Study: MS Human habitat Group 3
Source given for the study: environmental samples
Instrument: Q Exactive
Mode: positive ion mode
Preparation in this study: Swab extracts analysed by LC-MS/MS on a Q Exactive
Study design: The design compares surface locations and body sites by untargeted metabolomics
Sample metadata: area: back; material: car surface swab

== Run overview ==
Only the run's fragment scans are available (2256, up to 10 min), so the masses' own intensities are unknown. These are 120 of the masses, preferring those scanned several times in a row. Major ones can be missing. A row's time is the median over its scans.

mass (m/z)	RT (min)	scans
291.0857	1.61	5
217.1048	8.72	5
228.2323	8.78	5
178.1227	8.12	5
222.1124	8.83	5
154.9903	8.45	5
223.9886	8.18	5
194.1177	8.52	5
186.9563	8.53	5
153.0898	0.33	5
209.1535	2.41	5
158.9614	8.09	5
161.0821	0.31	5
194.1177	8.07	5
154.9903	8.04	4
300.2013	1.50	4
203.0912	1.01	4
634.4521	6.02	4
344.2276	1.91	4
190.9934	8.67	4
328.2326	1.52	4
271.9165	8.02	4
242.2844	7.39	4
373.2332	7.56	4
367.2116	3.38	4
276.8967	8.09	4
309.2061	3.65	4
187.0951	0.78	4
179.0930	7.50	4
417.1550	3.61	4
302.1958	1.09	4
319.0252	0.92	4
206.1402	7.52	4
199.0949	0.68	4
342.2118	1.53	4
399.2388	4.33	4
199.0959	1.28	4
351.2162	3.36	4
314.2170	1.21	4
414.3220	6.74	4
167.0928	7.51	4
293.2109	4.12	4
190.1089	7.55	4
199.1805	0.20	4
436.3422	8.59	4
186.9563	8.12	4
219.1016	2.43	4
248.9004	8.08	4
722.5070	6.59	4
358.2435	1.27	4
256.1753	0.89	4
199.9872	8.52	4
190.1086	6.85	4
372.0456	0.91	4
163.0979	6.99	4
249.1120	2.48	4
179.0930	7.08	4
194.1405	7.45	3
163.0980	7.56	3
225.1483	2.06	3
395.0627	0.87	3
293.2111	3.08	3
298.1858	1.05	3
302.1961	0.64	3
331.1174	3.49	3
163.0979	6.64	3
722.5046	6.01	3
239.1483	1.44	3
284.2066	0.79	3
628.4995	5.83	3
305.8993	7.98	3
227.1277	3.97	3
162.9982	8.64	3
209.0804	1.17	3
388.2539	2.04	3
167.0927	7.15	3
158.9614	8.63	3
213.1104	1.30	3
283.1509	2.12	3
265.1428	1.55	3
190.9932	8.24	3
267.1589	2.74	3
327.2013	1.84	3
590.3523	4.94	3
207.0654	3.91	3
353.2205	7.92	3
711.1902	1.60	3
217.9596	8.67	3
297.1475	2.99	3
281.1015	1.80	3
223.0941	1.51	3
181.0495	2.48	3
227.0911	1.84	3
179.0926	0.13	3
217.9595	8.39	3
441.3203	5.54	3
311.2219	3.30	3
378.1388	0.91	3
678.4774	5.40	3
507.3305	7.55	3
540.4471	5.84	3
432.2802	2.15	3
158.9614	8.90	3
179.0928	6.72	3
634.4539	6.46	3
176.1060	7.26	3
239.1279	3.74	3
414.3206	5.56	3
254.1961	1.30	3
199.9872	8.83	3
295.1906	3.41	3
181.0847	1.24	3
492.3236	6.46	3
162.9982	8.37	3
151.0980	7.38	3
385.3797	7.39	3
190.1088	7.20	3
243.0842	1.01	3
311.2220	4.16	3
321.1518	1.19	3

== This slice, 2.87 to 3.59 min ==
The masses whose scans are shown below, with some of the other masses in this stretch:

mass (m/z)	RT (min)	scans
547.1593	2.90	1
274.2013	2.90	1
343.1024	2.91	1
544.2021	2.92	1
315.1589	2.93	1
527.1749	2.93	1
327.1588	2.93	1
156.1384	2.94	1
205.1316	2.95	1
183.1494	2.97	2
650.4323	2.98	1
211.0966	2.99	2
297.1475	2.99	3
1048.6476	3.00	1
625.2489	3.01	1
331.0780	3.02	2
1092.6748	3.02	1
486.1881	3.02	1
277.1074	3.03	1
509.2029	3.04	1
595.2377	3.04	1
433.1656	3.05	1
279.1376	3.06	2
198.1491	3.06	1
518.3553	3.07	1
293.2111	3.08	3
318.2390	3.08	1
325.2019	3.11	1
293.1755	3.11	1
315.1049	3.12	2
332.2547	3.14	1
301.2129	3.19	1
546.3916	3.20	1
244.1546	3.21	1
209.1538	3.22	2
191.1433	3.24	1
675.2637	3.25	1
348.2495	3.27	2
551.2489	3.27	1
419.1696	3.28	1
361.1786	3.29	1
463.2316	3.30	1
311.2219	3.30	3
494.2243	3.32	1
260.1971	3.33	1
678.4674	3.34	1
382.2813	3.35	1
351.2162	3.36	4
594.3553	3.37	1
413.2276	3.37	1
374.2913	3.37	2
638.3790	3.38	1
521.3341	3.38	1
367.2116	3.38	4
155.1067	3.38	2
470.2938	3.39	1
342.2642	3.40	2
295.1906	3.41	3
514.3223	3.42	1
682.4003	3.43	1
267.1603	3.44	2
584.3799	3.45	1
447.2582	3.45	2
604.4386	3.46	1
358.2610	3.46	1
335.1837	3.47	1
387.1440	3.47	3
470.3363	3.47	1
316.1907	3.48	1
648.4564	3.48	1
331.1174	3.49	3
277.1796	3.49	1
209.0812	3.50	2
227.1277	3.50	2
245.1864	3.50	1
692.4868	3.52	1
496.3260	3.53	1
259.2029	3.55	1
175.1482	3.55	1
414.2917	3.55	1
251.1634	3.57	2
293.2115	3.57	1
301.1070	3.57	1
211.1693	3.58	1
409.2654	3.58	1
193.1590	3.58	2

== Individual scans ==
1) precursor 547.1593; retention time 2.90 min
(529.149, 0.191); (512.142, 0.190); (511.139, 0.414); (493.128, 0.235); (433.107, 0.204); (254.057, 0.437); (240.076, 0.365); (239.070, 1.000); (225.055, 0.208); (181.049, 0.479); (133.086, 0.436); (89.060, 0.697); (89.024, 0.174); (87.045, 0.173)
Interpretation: C30H27O10+; most likely C30H26O10 as [M+H]+. No structure assigned.
Peak formulas, by exact mass:
m/z 87.045 C4H7O2+
m/z 89.024 C3H5O3+
m/z 89.060 C4H9O2+
m/z 181.049 C9H9O4+
m/z 225.055 C14H9O3+
m/z 239.070 C15H11O3+
m/z 254.057 C15H10O4+•
m/z 433.107 C28H17O5+
m/z 493.128 C30H21O7+
m/z 511.139 C30H23O8+
m/z 529.149 C30H25O9+

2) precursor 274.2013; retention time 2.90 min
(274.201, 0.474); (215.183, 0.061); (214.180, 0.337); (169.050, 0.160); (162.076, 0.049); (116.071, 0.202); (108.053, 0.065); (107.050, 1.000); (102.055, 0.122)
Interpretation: C14H28NO4+; most likely C14H27NO4 as [M+H]+. No structure assigned.
Candidates for C14H27NO4 [M+H]+, with the chance of each:
3-[2-carboxyethyl(2-ethylhexyl)amino]propanoic acid, CCCCC(CC)CN(CCC(=O)O)CCC(=O)O 20%
3-[2-carboxyethyl(octyl)amino]propanoic acid, CCCCCCCCN(CCC(=O)O)CCC(=O)O 6%
other 74%
Peak formulas, by exact mass:
m/z 102.055 C4H8NO2+
m/z 107.050 C7H7O+
m/z 116.071 C5H10NO2+
m/z 162.076 C6H12NO4+
m/z 214.180 C12H24NO2+
m/z 274.201 precursor

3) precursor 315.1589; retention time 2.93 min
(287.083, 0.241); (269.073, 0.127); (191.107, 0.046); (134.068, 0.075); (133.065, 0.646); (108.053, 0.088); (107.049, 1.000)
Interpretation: Formula C19H22O4, ion [M+H]+. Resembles Platyphyllonol (O=C(CCc1ccc(O)cc1)CC(O)CCc1ccc(O)cc1) but not peak for peak; possibly an isomer.
Peak formulas, by exact mass:
m/z 107.049 C7H7O+
m/z 133.065 C9H9O+

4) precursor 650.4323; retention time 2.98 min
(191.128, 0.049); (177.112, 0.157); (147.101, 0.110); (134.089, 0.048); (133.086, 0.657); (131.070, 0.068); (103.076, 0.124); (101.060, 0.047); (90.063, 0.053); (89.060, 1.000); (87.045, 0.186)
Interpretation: C29H64NO14+; most likely C29H60O14 as [M+NH4]+. No structure assigned. Likely class: Organooxygen compounds.
Peak formulas, by exact mass:
m/z 87.045 C4H7O2+
m/z 89.060 C4H9O2+
m/z 101.060 C5H9O2+
m/z 103.076 C5H11O2+
m/z 131.070 C6H11O3+
m/z 147.101 C7H15O3+
m/z 191.128 C9H19O4+

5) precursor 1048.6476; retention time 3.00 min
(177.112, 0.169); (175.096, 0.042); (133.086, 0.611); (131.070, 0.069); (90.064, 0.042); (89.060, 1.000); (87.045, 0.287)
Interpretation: Tentatively OCCOCCOCCOCCOCCOCCOCCOCCOCCOCCOCCOCCOCCOCCOCCOCCOCCOCCOCCOCCOCCOCCOCCO (C46H94O24, [M+NH4]+).
Candidates for C46H94O24 [M+NH4]+, with the chance of each:
OCCOCCOCCOCCOCCOCCOCCOCCOCCOCCOCCOCCOCCOCCOCCOCCOCCOCCOCCOCCOCCOCCOCCO 67%
other 33%
Peak formulas, by exact mass:
m/z 87.045 C4H7O2+
m/z 89.060 C4H9O2+
m/z 131.070 C6H11O3+
m/z 175.096 C8H15O4+

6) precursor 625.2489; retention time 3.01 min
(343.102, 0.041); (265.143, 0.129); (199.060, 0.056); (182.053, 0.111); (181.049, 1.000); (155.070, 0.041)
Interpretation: Tentatively COc1cc(C(=O)OCC2OC(OC3CC4(C)COC(C)(C3)C4(O)C=CC(C)=CC(=O)O)C(O)C(O)C2O)cc(OC)c1O or a related isomer (C30H40O14, [M+H]+). Likely class: Tannins.
Peak formulas, by exact mass:
m/z 155.070 C8H11O3+
m/z 181.049 C9H9O4+
m/z 199.060 C9H11O5+
m/z 265.143 C15H21O4+
m/z 343.102 C15H19O9+

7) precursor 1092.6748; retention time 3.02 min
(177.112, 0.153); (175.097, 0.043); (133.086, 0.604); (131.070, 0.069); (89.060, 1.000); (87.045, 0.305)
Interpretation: Likely OCCOCCOCCOCCOCCOCCOCCOCCOCCOCCOCCOCCOCCOCCOCCOCCOCCOCCOCCOCCOCCOCCOCCOCCO (C48H98O25, [M+NH4]+).
Candidates for C48H98O25 [M+NH4]+, with the chance of each:
OCCOCCOCCOCCOCCOCCOCCOCCOCCOCCOCCOCCOCCOCCOCCOCCOCCOCCOCCOCCOCCOCCOCCOCCO 71%
other 29%
Peak formulas, by exact mass:
m/z 87.045 C4H7O2+
m/z 89.060 C4H9O2+ from *CCOCCO
m/z 131.070 C6H11O3+
m/z 175.097 C8H15O4+

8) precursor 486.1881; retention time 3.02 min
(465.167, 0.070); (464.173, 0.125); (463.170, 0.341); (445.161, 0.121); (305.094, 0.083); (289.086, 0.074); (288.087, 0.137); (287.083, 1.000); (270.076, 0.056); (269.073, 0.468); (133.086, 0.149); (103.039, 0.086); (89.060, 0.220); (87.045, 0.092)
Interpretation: Low-mass fragments fit 103.039 C4H7O3+, 89.060 C4H9O2+, 87.045 C4H7O2+.

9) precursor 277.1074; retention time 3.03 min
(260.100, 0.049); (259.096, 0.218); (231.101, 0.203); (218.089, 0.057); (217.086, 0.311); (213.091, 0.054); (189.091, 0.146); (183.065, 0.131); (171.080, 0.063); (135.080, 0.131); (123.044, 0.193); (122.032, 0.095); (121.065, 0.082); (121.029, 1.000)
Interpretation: C15H17O5+; most likely C15H16O5 as [M+H]+. No structure assigned.
Peak formulas, by exact mass:
m/z 121.029 C7H5O2+
m/z 121.065 C8H9O+
m/z 123.044 C7H7O2+
m/z 171.080 C12H11O+
m/z 183.065 C9H11O4+
m/z 189.091 C12H13O2+
m/z 213.091 C14H13O2+
m/z 217.086 C13H13O3+
m/z 231.101 C14H15O3+
m/z 259.096 C15H15O4+

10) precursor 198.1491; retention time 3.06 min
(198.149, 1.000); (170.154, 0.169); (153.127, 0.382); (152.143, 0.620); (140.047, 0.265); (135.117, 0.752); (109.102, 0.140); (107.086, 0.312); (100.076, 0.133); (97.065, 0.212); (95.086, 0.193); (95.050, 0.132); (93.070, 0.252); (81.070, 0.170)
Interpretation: Composition C11H20NO2+; not identified further.
Peak formulas, by exact mass:
m/z 81.070 C6H9+
m/z 93.070 C7H9+
m/z 95.050 C6H7O+
m/z 95.086 C7H11+
m/z 97.065 C6H9O+
m/z 100.076 C5H10NO+
m/z 107.086 C8H11+
m/z 109.102 C8H13+
m/z 135.117 C10H15+
m/z 152.143 C10H18N+
m/z 153.127 C10H17O+
m/z 170.154 C10H20NO+
m/z 198.149 precursor

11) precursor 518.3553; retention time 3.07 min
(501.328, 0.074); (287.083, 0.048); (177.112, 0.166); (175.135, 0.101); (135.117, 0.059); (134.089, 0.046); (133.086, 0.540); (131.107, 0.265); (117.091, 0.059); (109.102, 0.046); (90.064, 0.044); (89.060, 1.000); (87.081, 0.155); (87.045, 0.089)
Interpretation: C23H52NO11+; most likely C23H48O11 as [M+NH4]+. No structure assigned. Likely class: Organooxygen compounds.
Candidates for C23H48O11 [M+NH4]+, with the chance of each:
CCCOCCOCCOCCOCCOCCOCCOCCOCCOCCOCCO 22%
CC(C)OCCOCCOCCOCCOCCOCCOCCOCCOCCOCCO 18%
other 60%
Peak formulas, by exact mass:
m/z 87.045 C4H7O2+
m/z 87.081 C5H11O+
m/z 89.060 C4H9O2+
m/z 109.102 C8H13+
m/z 117.091 C6H13O2+
m/z 131.107 C7H15O2+
m/z 135.117 C10H15+
m/z 175.135 C12H17N+•
m/z 501.328 C23H49O11+

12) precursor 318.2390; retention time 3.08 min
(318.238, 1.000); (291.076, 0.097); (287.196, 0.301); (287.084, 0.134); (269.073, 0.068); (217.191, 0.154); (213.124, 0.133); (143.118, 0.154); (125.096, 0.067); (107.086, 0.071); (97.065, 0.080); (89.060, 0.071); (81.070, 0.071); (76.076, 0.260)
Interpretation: Formula candidates: C15H32N3O4+ 0.17. Precursor loses CH5N to 287.196. Low-mass fragments fit 143.118 C7H15N2O+, 125.096 C8H13O+, 107.086 C8H11+, 97.065 C6H9O+, 89.060 C4H9O2+, 81.070 C6H9+, 76.076 C3H10NO+.

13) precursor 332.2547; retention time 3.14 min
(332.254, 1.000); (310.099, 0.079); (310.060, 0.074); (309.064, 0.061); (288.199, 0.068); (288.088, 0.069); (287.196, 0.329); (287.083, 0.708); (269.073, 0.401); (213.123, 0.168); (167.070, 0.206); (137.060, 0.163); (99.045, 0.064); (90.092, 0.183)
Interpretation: Low-mass fragments fit 99.045 C5H7O2+, 90.092 C4H12NO+.

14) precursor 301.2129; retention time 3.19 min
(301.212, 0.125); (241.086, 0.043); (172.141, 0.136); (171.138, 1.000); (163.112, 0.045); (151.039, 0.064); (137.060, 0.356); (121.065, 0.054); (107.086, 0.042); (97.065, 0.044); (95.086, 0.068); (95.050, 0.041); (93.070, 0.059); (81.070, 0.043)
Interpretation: Formula candidates: C15H29N2O4+ 0.14; C18H30NaO2+ 0.12. Low-mass fragments fit 121.065 C8H9O+, 95.086 C7H11+, 93.070 C7H9+.

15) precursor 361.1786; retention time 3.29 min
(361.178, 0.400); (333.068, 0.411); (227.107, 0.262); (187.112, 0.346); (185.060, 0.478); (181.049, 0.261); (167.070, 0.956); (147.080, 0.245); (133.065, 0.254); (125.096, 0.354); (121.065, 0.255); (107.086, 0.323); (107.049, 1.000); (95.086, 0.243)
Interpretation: Formula candidates: C16H29N2O5S+ 0.40. Low-mass fragments fit 125.096 C8H13O+, 121.065 C8H9O+, 107.086 C8H11+, 107.049 C7H7O+, 95.086 C7H11+.

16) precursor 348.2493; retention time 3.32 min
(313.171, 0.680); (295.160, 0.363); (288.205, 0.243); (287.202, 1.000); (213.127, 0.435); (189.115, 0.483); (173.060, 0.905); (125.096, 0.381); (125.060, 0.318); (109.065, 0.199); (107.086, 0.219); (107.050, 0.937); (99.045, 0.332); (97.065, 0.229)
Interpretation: Low-mass fragments fit 125.096 C8H13O+, 125.060 C7H9O2+, 109.065 C7H9O+, 107.086 C8H11+, 107.050 C7H7O+, 99.045 C5H7O2+, 97.065 C6H9O+.

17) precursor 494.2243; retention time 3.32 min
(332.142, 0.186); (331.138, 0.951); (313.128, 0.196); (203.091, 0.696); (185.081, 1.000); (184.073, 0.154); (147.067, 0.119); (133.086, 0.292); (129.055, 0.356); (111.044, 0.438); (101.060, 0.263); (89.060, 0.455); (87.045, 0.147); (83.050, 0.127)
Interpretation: Tentatively O=C(O)CCCCC(=O)OCC(COC(=O)CCCCC(=O)O)OC(=O)CCCCC(=O)O (C21H32O12, [M+NH4]+).
Candidates for C21H32O12 [M+NH4]+, with the chance of each:
O=C(O)CCCCC(=O)OCC(COC(=O)CCCCC(=O)O)OC(=O)CCCCC(=O)O 66%
other 34%
Peak formulas, by exact mass:
m/z 83.050 C5H7O+
m/z 87.045 C4H7O2+
m/z 89.060 C4H9O2+
m/z 101.060 C5H9O2+
m/z 111.044 C6H7O2+
m/z 129.055 C6H9O3+
m/z 185.081 C9H13O4+
m/z 203.091 C9H15O5+
m/z 313.128 C15H21O7+
m/z 331.138 C15H23O8+

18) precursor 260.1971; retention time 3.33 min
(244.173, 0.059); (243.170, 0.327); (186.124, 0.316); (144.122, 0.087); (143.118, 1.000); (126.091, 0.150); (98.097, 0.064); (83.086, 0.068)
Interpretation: Composition C12H26N3O3+; not identified further.
Peak formulas, by exact mass:
m/z 83.086 C6H11+
m/z 98.097 C6H12N+
m/z 126.091 C7H12NO+
m/z 143.118 C7H15N2O+
m/z 186.124 C8H16N3O2+
m/z 243.170 C12H23N2O3+

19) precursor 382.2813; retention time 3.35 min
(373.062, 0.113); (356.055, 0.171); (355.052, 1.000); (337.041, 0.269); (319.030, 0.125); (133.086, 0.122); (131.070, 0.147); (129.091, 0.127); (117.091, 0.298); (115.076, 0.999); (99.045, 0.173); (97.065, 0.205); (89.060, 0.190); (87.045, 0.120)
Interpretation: C18H40NO7+; most likely C18H36O7 as [M+NH4]+. No structure assigned. A better scan would help confirm this.
Peak formulas, by exact mass:
m/z 87.045 C4H7O2+
m/z 89.060 C4H9O2+
m/z 97.065 C6H9O+
m/z 99.045 C5H7O2+
m/z 115.076 C6H11O2+
m/z 117.091 C6H13O2+
m/z 129.091 C7H13O2+
m/z 131.070 C6H11O3+

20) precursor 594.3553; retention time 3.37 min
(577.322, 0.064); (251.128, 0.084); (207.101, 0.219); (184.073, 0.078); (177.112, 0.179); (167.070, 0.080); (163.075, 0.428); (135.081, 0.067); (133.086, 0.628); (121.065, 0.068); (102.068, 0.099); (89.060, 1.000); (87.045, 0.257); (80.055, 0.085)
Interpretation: Low-mass fragments fit 121.065 C8H9O+, 89.060 C4H9O2+, 87.045 C4H7O2+.

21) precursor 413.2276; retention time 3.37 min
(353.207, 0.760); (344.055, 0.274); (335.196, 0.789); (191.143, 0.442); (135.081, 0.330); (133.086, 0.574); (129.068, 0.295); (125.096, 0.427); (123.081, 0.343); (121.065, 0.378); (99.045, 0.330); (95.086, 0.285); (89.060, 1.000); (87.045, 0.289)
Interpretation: Formula candidates: C20H33N2O7+ 0.47. Precursor loses C2H4O2 to 353.207. Low-mass fragments fit 125.096 C8H13O+, 123.081 C8H11O+, 121.065 C8H9O+, 99.045 C5H7O2+, 95.086 C7H11+, 89.060 C4H9O2+, 87.045 C4H7O2+.

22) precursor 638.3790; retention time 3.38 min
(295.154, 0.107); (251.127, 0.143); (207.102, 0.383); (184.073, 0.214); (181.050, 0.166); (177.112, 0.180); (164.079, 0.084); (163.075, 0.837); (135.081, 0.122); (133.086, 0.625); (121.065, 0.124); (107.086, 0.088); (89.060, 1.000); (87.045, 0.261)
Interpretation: Low-mass fragments fit 121.065 C8H9O+, 107.086 C8H11+, 89.060 C4H9O2+, 87.045 C4H7O2+.

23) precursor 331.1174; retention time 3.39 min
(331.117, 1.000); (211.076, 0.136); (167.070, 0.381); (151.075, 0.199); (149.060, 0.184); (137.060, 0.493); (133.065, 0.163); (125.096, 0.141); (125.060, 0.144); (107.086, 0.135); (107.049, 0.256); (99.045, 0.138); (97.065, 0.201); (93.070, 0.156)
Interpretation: Composition C18H19O6+; not identified further.
Peak formulas, by exact mass:
m/z 93.070 C7H9+
m/z 97.065 C6H9O+
m/z 99.045 C5H7O2+
m/z 107.049 C7H7O+
m/z 107.086 C8H11+
m/z 125.060 C7H9O2+
m/z 125.096 C8H13O+
m/z 133.065 C9H9O+
m/z 137.060 C8H9O2+
m/z 149.060 C9H9O2+
m/z 151.075 C9H11O2+
m/z 167.070 C9H11O3+
m/z 211.076 C14H11O2+
m/z 331.117 precursor

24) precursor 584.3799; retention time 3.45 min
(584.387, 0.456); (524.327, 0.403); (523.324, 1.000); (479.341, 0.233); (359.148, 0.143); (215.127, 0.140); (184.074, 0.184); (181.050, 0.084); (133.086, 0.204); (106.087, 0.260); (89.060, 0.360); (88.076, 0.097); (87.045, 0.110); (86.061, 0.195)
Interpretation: Low-mass fragments fit 106.087 C4H12NO2+, 89.060 C4H9O2+, 88.076 C4H10NO+, 87.045 C4H7O2+, 86.061 C4H8NO+.

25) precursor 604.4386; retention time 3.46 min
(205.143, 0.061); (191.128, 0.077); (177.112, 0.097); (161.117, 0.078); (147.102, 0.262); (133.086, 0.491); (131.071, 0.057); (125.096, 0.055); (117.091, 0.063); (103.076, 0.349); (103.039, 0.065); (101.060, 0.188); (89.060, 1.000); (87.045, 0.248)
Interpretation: Ion formula probably C32H62NO9+. This spectrum alone may not be enough to confirm it.
Peak formulas, by exact mass:
m/z 87.045 C4H7O2+
m/z 101.060 C5H9O2+
m/z 103.039 C4H7O3+
m/z 103.076 C5H11O2+
m/z 117.091 C6H13O2+
m/z 125.096 C8H13O+
m/z 131.071 C6H11O3+
m/z 147.102 C7H15O3+
m/z 161.117 C8H17O3+
m/z 191.128 C9H19O4+
m/z 205.143 C10H21O4+

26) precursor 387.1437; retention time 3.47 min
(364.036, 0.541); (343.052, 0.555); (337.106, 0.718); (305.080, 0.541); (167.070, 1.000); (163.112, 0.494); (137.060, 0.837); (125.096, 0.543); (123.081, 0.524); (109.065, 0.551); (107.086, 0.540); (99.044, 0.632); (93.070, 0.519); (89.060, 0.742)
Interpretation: Ion formula probably C21H23O7+.
Peak formulas, by exact mass:
m/z 89.060 C4H9O2+
m/z 93.070 C7H9+
m/z 99.044 C5H7O2+
m/z 107.086 C8H11+
m/z 109.065 C7H9O+
m/z 123.081 C8H11O+
m/z 125.096 C8H13O+
m/z 137.060 C8H9O2+
m/z 163.112 C11H15O+
m/z 167.070 C9H11O3+
m/z 305.080 C19H13O4+
m/z 337.106 C20H17O5+

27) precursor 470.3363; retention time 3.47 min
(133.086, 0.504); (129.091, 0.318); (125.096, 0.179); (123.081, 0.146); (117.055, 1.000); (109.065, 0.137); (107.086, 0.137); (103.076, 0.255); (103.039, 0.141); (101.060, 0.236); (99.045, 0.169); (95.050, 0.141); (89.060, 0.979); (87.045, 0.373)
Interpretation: Low-mass fragments fit 129.091 C7H13O2+, 125.096 C8H13O+, 123.081 C8H11O+, 117.055 C5H9O3+, 109.065 C7H9O+, 107.086 C8H11+, 103.076 C5H11O2+, 103.039 C4H7O3+, 101.060 C5H9O2+, 99.045 C5H7O2+, 95.050 C6H7O+, 89.060 C4H9O2+, 87.045 C4H7O2+.

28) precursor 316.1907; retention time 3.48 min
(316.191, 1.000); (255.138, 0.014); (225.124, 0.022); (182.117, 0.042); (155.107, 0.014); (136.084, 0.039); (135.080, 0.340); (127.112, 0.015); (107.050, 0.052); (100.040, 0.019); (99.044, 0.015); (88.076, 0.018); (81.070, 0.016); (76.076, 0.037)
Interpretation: C19H26NO3+; most likely C19H25NO3 as [M+H]+. No structure assigned.
Peak formulas, by exact mass:
m/z 76.076 C3H10NO+
m/z 81.070 C6H9+
m/z 88.076 C4H10NO+
m/z 99.044 C5H7O2+
m/z 100.040 C4H6NO2+
m/z 107.050 C7H7O+
m/z 127.112 C8H15O+
m/z 155.107 C9H15O2+
m/z 182.117 C10H16NO2+
m/z 255.138 C17H19O2+
m/z 316.191 precursor

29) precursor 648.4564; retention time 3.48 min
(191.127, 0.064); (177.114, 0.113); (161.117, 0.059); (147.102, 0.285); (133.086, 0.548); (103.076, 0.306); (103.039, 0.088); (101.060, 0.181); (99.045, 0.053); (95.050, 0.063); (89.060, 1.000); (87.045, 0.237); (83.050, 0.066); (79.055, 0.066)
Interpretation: C30H66NO13+; most likely C30H62O13 as [M+NH4]+. No structure assigned.
Peak formulas, by exact mass:
m/z 79.055 C6H7+
m/z 83.050 C5H7O+
m/z 87.045 C4H7O2+
m/z 89.060 C4H9O2+
m/z 95.050 C6H7O+
m/z 99.045 C5H7O2+
m/z 101.060 C5H9O2+
m/z 103.039 C4H7O3+
m/z 103.076 C5H11O2+
m/z 147.102 C7H15O3+
m/z 161.117 C8H17O3+
m/z 191.127 C9H19O4+

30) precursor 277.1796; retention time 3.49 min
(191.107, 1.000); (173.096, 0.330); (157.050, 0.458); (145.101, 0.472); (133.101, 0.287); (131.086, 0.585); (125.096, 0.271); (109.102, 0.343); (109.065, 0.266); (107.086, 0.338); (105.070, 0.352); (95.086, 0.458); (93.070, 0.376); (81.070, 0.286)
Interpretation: Composition C17H25O3+; not identified further.
Peak formulas, by exact mass:
m/z 81.070 C6H9+
m/z 93.070 C7H9+
m/z 95.086 C7H11+
m/z 105.070 C8H9+
m/z 107.086 C8H11+
m/z 109.065 C7H9O+
m/z 109.102 C8H13+
m/z 125.096 C8H13O+
m/z 131.086 C10H11+
m/z 145.101 C11H13+
m/z 173.096 C12H13O+
m/z 191.107 C12H15O2+

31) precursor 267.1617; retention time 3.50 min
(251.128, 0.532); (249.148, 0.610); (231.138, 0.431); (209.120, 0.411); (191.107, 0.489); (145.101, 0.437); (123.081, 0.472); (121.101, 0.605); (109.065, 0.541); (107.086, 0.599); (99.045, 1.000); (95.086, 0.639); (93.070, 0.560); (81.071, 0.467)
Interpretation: Low-mass fragments fit 145.101 C11H13+, 121.101 C9H13+, 107.086 C8H11+, 95.086 C7H11+, 93.070 C7H9+, 81.071 C6H9+.

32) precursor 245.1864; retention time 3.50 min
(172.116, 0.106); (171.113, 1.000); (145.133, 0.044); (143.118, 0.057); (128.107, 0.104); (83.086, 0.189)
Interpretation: Formula candidates: C12H25N2O3+ 0.70. The first would be C12H24N2O3 as [M+H]+. Assuming C12H25N2O3+: assigned ions: 171.113 C8H15N2O2+, 145.133 C7H17N2O+, 143.118 C7H15N2O+, 128.107 C7H14NO+, 83.086 C6H11+.

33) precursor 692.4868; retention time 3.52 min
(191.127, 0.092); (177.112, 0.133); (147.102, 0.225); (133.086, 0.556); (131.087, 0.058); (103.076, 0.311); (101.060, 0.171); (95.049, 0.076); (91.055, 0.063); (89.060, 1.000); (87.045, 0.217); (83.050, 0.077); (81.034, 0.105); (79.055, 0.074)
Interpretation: Formula candidates: C36H71NO9P+ 0.66. The first would be C36H70NO9P as [M+H]+. Assuming C36H71NO9P+: assigned ions: 191.127 C9H19O4+, 147.102 C7H15O3+, 103.076 C5H11O2+, 101.060 C5H9O2+, 95.049 C6H7O+, 91.055 C7H7+, 87.045 C4H7O2+, 83.050 C5H7O+, 81.034 C5H5O+, 79.055 C6H7+.

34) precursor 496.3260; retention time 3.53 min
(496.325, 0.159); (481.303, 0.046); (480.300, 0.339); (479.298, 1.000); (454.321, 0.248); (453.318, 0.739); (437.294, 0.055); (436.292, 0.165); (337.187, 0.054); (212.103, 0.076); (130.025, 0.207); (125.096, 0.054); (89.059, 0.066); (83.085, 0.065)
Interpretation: Low-mass fragments fit 125.096 C8H13O+, 83.085 C6H11+.

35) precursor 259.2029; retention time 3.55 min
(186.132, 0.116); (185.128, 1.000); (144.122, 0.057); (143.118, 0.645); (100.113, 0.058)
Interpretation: Low-mass fragments fit 143.118 C7H15N2O+, 100.113 C6H14N+.

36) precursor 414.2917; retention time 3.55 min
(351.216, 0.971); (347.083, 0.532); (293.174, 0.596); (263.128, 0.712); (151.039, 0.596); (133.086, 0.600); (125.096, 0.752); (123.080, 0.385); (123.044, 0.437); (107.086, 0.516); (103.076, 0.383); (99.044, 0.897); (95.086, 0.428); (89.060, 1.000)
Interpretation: Low-mass fragments fit 125.096 C8H13O+, 123.080 C8H11O+, 123.044 C7H7O2+, 107.086 C8H11+, 103.076 C5H11O2+, 99.044 C5H7O2+, 95.086 C7H11+, 89.060 C4H9O2+.

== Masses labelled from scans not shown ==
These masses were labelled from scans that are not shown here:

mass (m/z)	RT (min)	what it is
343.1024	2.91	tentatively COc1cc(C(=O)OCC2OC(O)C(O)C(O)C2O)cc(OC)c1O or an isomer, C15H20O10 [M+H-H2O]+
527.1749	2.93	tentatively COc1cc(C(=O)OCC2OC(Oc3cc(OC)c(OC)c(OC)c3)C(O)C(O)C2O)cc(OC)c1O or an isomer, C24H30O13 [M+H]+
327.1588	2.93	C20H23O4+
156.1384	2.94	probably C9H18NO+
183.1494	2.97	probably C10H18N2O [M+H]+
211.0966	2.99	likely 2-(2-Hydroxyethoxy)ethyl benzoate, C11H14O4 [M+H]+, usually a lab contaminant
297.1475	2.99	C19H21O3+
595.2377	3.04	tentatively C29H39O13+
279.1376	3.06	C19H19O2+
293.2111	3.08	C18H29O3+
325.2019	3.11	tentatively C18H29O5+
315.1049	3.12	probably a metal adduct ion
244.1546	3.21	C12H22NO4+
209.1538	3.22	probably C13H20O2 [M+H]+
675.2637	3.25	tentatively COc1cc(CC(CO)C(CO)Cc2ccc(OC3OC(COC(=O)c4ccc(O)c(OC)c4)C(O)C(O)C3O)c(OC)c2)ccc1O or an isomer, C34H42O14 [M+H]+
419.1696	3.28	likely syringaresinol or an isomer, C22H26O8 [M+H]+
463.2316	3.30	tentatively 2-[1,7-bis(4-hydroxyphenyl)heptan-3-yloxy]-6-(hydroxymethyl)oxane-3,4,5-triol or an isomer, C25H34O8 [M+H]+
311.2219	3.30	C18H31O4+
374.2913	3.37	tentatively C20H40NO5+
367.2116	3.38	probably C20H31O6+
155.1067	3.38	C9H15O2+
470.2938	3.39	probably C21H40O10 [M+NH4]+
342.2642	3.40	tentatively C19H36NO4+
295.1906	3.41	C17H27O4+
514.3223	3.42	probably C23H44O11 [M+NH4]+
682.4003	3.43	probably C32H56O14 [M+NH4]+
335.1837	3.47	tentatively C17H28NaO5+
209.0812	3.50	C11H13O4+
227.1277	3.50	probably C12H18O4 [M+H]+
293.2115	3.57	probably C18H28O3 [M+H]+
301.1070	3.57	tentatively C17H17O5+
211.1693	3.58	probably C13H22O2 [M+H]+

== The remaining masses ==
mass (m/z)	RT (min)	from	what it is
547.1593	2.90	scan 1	probably C30H26O10 [M+H]+
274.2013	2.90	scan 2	probably C14H27NO4 [M+H]+
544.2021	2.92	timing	probably [M+NH4]+ of the molecule that gives 527.1749 (C24H30O13)
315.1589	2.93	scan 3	tentatively Platyphyllonol or an isomer, C19H22O4 [M+H]+
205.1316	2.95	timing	probably [M+Na]+ of the molecule that gives 183.1494 (C10H18N2O)
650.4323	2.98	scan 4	probably C29H60O14 [M+NH4]+
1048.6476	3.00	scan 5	tentatively OCCOCCOCCOCCOCCOCCOCCOCCOCCOCCOCCOCCOCCOCCOCCOCCOCCOCCOCCOCCOCCOCCOCCO, C46H94O24 [M+NH4]+, usually a lab contaminant
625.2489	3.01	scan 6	tentatively COc1cc(C(=O)OCC2OC(OC3CC4(C)COC(C)(C3)C4(O)C=CC(C)=CC(=O)O)C(O)C(O)C2O)cc(OC)c1O or an isomer, C30H40O14 [M+H]+
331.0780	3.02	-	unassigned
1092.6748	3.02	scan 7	likely OCCOCCOCCOCCOCCOCCOCCOCCOCCOCCOCCOCCOCCOCCOCCOCCOCCOCCOCCOCCOCCOCCOCCOCCO, C48H98O25 [M+NH4]+, usually a lab contaminant
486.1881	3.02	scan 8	unassigned
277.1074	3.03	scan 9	probably C15H16O5 [M+H]+
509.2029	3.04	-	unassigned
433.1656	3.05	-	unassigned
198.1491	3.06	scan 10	C11H20NO2+
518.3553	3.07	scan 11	probably C23H48O11 [M+NH4]+
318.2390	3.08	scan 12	unassigned
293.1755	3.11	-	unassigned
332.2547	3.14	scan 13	unassigned
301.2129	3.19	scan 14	unassigned
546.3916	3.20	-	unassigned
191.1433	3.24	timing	probably [M+H-H2O]+ of the molecule that gives 209.1538 (C13H20O2)
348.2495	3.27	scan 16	unassigned
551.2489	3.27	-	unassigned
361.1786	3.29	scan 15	unassigned
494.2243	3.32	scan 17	tentatively O=C(O)CCCCC(=O)OCC(COC(=O)CCCCC(=O)O)OC(=O)CCCCC(=O)O, C21H32O12 [M+NH4]+, usually a lab contaminant
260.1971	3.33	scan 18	C12H26N3O3+
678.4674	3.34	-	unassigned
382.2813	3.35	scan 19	probably C18H36O7 [M+NH4]+
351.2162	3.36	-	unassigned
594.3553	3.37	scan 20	unassigned
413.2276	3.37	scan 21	unassigned
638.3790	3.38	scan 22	unassigned
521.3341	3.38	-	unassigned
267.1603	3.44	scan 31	unassigned
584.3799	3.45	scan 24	unassigned
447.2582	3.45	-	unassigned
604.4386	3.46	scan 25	tentatively C32H62NO9+
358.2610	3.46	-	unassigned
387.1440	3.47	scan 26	tentatively C21H23O7+
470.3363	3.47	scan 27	unassigned
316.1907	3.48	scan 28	probably C19H25NO3 [M+H]+
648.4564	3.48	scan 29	probably C30H62O13 [M+NH4]+
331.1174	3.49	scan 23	C18H19O6+
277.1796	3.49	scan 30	C17H25O3+
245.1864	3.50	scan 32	unassigned
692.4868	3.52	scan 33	unassigned
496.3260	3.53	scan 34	unassigned
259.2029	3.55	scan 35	unassigned
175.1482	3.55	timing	probably [M+H-2H2O]+ of the molecule that gives 211.1693 (C13H22O2)
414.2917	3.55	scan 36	unassigned
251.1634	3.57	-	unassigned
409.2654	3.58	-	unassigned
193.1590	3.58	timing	probably [M+H-H2O]+ of the molecule that gives 211.1693 (C13H22O2)

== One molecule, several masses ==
- At 2.93 min, 2 masses probably come from one molecule, tentatively COc1cc(C(=O)OCC2OC(Oc3cc(OC)c(OC)c(OC)c3)C(O)C(O)C2O)cc(OC)c1O or an isomer (C24H30O13): 527.1749 [M+H]+ and 544.2021 [M+NH4]+.
- At 2.97 min, 2 masses probably come from one molecule, C10H18N2O: 183.1494 [M+H]+ and 205.1316 [M+Na]+.
- At 3.22 min, 2 masses probably come from one molecule, C13H20O2: 209.1538 [M+H]+ and 191.1433 [M+H-H2O]+.
- At 3.58 min, 3 masses probably come from one molecule, C13H22O2: 211.1693 [M+H]+, 193.1590 [M+H-H2O]+ and 175.1482 [M+H-2H2O]+.